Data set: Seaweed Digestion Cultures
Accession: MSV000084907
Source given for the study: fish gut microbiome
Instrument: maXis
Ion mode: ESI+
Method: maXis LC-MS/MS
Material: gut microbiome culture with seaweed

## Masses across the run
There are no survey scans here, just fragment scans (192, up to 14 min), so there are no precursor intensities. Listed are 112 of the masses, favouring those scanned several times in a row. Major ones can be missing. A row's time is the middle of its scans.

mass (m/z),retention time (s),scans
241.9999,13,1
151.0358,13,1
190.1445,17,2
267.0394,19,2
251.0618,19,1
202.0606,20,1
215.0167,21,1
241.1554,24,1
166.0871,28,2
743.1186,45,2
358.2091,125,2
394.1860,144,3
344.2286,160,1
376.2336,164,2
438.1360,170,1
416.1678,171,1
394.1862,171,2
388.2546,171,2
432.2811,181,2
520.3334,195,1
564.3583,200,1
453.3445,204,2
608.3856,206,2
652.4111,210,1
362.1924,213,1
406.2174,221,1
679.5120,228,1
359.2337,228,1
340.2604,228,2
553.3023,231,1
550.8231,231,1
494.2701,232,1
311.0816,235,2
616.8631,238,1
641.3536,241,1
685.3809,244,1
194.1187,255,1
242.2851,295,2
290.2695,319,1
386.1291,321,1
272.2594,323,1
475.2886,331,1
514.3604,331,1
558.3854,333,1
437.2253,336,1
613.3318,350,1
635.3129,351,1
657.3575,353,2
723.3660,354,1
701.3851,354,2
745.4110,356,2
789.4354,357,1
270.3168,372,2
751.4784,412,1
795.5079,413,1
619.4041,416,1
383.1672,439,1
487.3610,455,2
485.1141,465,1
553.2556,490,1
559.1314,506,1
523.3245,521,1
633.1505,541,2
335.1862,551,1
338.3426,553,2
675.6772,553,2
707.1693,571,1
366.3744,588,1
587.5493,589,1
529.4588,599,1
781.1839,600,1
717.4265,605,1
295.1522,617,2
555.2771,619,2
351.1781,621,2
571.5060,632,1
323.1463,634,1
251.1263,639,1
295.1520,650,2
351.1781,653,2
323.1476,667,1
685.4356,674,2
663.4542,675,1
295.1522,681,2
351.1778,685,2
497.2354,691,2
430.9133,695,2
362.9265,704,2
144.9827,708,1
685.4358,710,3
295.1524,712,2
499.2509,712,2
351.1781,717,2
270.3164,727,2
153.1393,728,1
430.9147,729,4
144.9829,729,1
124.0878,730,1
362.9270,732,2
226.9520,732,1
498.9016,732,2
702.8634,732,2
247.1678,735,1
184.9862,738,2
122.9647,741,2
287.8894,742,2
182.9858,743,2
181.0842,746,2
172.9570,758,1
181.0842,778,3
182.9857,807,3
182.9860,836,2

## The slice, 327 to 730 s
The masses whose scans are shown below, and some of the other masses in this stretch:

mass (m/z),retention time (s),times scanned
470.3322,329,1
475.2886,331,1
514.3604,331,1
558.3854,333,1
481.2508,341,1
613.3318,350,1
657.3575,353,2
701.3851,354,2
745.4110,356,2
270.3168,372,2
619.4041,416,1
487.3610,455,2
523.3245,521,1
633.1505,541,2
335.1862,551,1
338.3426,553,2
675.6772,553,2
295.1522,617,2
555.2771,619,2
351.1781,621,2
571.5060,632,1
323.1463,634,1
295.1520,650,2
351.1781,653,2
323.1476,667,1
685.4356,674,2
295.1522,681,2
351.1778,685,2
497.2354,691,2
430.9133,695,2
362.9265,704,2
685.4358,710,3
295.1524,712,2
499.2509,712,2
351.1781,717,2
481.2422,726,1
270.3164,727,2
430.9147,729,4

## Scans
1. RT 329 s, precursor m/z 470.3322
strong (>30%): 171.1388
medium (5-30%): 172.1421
Likely CCCCCCCC(=O)OCCOCCOCCOCCOCCOCCOCCO (C22H44O9, [M+NH4]+). Confidence 0.72. Class: Fatty Acyls.
Peak assignments: 171.1388 C10H19O2+
Structure candidates for C22H44O9 [M+NH4]+, most likely first: 0.72 CCCCCCCC(=O)OCCOCCOCCOCCOCCOCCOCCO; 0.28 something else

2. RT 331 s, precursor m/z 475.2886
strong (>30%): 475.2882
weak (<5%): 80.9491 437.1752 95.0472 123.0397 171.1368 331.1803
Comes out with scan 1, and together they fit one molecule, C22H44O9, as [M+NH4]+ there and [M+Na]+ here. That would make the ion C22H44NaO9+.

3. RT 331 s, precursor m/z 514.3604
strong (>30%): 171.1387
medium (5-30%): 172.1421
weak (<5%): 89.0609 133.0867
Tentatively CCCCCCCC(=O)OCCOCCOCCOCCOCCOCCOCCOCCO (C24H48O10, [M+NH4]+). Confidence 0.69. Class: Fatty Acyls.
Peak assignments: 171.1387 C10H19O2+
Structure candidates for C24H48O10 [M+NH4]+, most likely first: 0.69 CCCCCCCC(=O)OCCOCCOCCOCCOCCOCCOCCOCCO; 0.31 something else

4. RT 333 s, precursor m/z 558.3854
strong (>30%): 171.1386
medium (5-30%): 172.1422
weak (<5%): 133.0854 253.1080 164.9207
Likely CCCCCCCC(=O)OCCOCCOCCOCCOCCOCCOCCOCCOCCO (C26H52O11, [M+NH4]+). Confidence 0.73.
Peak assignments: 133.0854 C6H13O3+; 171.1386 C10H19O2+
Structure candidates for C26H52O11 [M+NH4]+, most likely first: 0.73 CCCCCCCC(=O)OCCOCCOCCOCCOCCOCCOCCOCCOCCO; 0.05 CCCCC(CC)C(=O)OCCOCCOCCOCCOCCOCCOCCOCCOCCO; 0.22 something else

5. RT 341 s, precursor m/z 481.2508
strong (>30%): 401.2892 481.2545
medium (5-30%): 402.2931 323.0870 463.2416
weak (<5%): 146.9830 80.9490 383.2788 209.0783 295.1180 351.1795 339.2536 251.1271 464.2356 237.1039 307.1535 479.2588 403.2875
[M+Na]+ of C20H43O9P; a weak lead is CCCCCCCCCCOCCOCCOCCOCCOCCOP(=O)(O)O or something close to it. Confidence 0.62. Class: Organic phosphoric acids and derivatives.
Peak assignments: 323.0870 C10H21NaO8P+; 383.2788 C20H40NaO5+ loss of H3PO4; 401.2892 C20H42NaO6+ loss of HPO3; 463.2416 C20H41NaO8P+ loss of H2O; 481.2545 C20H43NaO9P+ (precursor)

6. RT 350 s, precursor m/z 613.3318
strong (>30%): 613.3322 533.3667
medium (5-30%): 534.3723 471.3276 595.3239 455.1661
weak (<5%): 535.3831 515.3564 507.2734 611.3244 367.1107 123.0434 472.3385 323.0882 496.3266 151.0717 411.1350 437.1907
Likely formula C26H55O12P ([M+Na]+, ion C26H55NaO12P+). Confidence 0.74.
Peak assignments: 367.1107 C12H25NaO9P+; 455.1661 C16H33NaO11P+; 471.3276 C24H48NaO7+; 515.3564 C26H52NaO8+ loss of H3PO4; 533.3667 C26H54NaO9+ loss of HPO3; 595.3239 C26H53NaO11P+ loss of H2O; 613.3322 C26H55NaO12P+ (precursor)
Structure candidates for C26H55O12P [M+Na]+, most likely first: 0.22 CCCCCCCCCCOCCOCCOCCOCCOCCOCCOCCOCCOP(=O)(O)O (in silico); 0.78 something else

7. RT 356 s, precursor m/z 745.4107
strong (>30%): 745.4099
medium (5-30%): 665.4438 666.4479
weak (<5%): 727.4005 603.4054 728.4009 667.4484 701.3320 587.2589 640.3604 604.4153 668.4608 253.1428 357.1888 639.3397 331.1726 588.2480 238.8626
Mass differences fit H2O to 727.4005, HPO3 to 665.4438. No formula scored well. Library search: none.

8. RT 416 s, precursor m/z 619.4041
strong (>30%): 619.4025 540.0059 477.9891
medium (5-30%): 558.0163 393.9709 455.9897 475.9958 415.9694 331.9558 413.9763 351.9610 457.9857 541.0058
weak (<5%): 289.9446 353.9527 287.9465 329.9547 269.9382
Best ion formula, uncertain: C30H60NaO11+. Much of the strong signal is not assigned to this ion.

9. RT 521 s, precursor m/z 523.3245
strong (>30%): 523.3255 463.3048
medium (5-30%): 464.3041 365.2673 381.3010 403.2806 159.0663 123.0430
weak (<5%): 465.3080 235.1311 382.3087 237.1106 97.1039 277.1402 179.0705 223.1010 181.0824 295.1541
[M+Na]+ of C27H48O8; a weak lead is 2,3-diacetyloxypropyl 12-acetyloxyoctadecanoate, CCCCCCC(CCCCCCCCCCC(=O)OCC(COC(C)=O)OC(C)=O)OC(C)=O or something close to it. Confidence 0.51.
Peak assignments: 159.0663 C7H11O4+; 235.1311 C12H20NaO3+; 277.1402 C14H22NaO4+; 403.2806 C23H40NaO4+; 463.3048 C25H44NaO6+ loss of C2H4O2; 523.3255 C27H48NaO8+ (precursor)
Structure candidates for C27H48O8 [M+Na]+, most likely first: 0.37 2,3-diacetyloxypropyl 12-acetyloxyoctadecanoate, CCCCCCC(CCCCCCCCCCC(=O)OCC(COC(C)=O)OC(C)=O)OC(C)=O; 0.07 1,3-diacetyloxypropan-2-yl 12-acetyloxyoctadecanoate, CCCCCCC(CCCCCCCCCCC(=O)OC(COC(C)=O)COC(C)=O)OC(C)=O; 0.06 CCCCCCCC(CCCCCCCCCC(=O)OCC(COC(C)=O)OC(C)=O)OC(C)=O; 0.03 2,3-diacetyloxypropyl 3-acetyloxyoctadecanoate, CCCCCCCCCCCCCCCC(CC(=O)OCC(COC(C)=O)OC(C)=O)OC(C)=O; 0.47 something else

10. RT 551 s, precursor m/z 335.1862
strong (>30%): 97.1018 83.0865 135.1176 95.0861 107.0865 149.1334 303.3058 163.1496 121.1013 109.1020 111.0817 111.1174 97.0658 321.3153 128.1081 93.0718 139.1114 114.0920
Small ions: 163.1496 C12H19+, 149.1334 C11H17+, 135.1176 C10H15+, 121.1013 C9H13+, 111.1174 C8H15+, 111.0817 C7H11O+, 109.1020 C8H13+, 107.0865 C8H11+, 97.1018 C7H13+, 95.0861 C7H11+, 83.0865 C6H11+. Formula candidates: C20H23N4O+ 0.28. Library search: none.

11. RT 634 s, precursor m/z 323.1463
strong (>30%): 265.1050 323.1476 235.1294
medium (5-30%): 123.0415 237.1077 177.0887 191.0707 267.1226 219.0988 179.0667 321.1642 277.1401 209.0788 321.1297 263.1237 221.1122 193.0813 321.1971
Likely formula C15H24O6 ([M+Na]+, ion C15H24NaO6+). Confidence 0.86.
Peak assignments: 123.0415 C5H8NaO2+; 177.0887 C9H14NaO2+; 179.0667 C8H12NaO3+; 209.0788 C9H14NaO4+; 219.0988 C11H16NaO3+; 235.1294 C12H20NaO3+ loss of C3H4O3; 263.1237 C13H20NaO4+ loss of C2H4O2; 265.1050 C12H18NaO5+ loss of C3H6O; 277.1401 C14H22NaO4+ loss of CH2O2; 323.1476 C15H24NaO6+ (precursor)

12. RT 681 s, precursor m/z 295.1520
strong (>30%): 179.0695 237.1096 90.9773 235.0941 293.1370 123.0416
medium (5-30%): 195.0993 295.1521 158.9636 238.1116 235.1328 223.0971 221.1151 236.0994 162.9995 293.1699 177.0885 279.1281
Best ion formula, uncertain: C14H24NaO5+. Confidence 0.80.
Peak assignments: 123.0416 C5H8NaO2+; 177.0885 C9H14NaO2+; 179.0695 C8H12NaO3+; 195.0993 C9H16NaO3+; 221.1151 C11H18NaO3+ loss of C3H6O2; 235.0941 C11H16NaO4+ loss of C3H8O; 237.1096 C11H18NaO4+ loss of C3H6O; 295.1521 C14H24NaO5+ (precursor)
Structure candidates for C14H24O5 [M+Na]+, most likely first: 0.16 1,2-bis[(4S)-2,2-dimethyl-1,3-dioxolan-4-yl]but-3-en-2-ol, C=CC(O)(CC1COC(C)(C)O1)C1COC(C)(C)O1; 0.84 something else

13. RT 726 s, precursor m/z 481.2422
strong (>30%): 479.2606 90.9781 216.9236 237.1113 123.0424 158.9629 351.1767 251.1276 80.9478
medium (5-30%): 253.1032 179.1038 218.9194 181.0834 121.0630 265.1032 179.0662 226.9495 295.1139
Likely formula C23H38O9 ([M+Na]+, ion C23H38NaO9+). This scan alone may not settle the call. Confidence 0.73.
Peak assignments: 90.9781 C3NaO2+; 121.0630 C6H10NaO+; 123.0424 C5H8NaO2+; 179.1038 C9H16NaO2+; 181.0834 C8H14NaO3+; 265.1032 C12H18NaO5+; 295.1139 C13H20NaO6+; 351.1767 C17H28NaO6+

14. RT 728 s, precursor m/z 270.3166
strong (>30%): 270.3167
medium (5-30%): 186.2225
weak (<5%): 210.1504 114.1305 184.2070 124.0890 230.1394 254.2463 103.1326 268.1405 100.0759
Best ion formula, uncertain: C18H40N+. Confidence 0.83.
Peak assignments: 184.2070 C12H26N+ loss of C6H14; 186.2225 C12H28N+ loss of C6H12; 270.3167 C18H40N+ (precursor)

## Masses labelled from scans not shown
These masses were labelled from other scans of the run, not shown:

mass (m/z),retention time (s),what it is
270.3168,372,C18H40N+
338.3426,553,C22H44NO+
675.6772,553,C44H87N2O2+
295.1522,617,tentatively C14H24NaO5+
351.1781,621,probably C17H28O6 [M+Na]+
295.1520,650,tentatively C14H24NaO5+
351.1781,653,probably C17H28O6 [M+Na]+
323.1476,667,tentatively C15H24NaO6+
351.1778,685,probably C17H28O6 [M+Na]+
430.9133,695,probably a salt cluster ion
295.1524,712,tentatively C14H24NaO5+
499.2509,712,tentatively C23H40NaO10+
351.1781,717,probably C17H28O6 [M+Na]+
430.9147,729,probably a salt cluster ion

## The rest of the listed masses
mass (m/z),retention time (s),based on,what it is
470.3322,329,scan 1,"likely CCCCCCCC(=O)OCCOCCOCCOCCOCCOCCOCCO, C22H44O9 [M+NH4]+, usually a lab contaminant"
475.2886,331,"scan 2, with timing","probably [M+Na]+ of the molecule that gives 470.3322 (likely CCCCCCCC(=O)OCCOCCOCCOCCOCCOCCOCCO), usually a lab contaminant"
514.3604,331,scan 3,"tentatively CCCCCCCC(=O)OCCOCCOCCOCCOCCOCCOCCOCCO, C24H48O10 [M+NH4]+, usually a lab contaminant"
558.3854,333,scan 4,"likely CCCCCCCC(=O)OCCOCCOCCOCCOCCOCCOCCOCCOCCO, C26H52O11 [M+NH4]+, usually a lab contaminant"
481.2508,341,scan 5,"tentatively CCCCCCCCCCOCCOCCOCCOCCOCCOP(=O)(O)O or an isomer, C20H43O9P [M+Na]+, usually a lab contaminant"
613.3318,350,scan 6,"probably C26H55O12P [M+Na]+, in a PEG-type series, so probably a contaminant"
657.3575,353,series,"likely an ethoxylated polymer, in a series with steps of C2H4O"
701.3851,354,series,"likely an ethoxylated polymer, in a series with steps of C2H4O"
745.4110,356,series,"likely an ethoxylated polymer, in a series with steps of C2H4O"
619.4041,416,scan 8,tentatively C30H60NaO11+ (the spectrum may be mixed)
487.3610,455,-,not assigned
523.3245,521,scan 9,"tentatively 2,3-diacetyloxypropyl 12-acetyloxyoctadecanoate or an isomer, C27H48O8 [M+Na]+"
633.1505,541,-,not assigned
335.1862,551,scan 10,not assigned
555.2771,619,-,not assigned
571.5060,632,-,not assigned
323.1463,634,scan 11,probably C15H24O6 [M+Na]+
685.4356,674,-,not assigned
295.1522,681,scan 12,tentatively C14H24NaO5+
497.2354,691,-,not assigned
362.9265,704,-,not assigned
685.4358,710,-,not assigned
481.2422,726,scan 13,probably C23H38O9 [M+Na]+
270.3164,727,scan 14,tentatively C18H40N+

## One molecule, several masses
- At 329 s, 2 masses probably come from one molecule, likely CCCCCCCC(=O)OCCOCCOCCOCCOCCOCCOCCO (C22H44O9), usually a lab contaminant: 470.3322 [M+NH4]+ and 475.2886 [M+Na]+.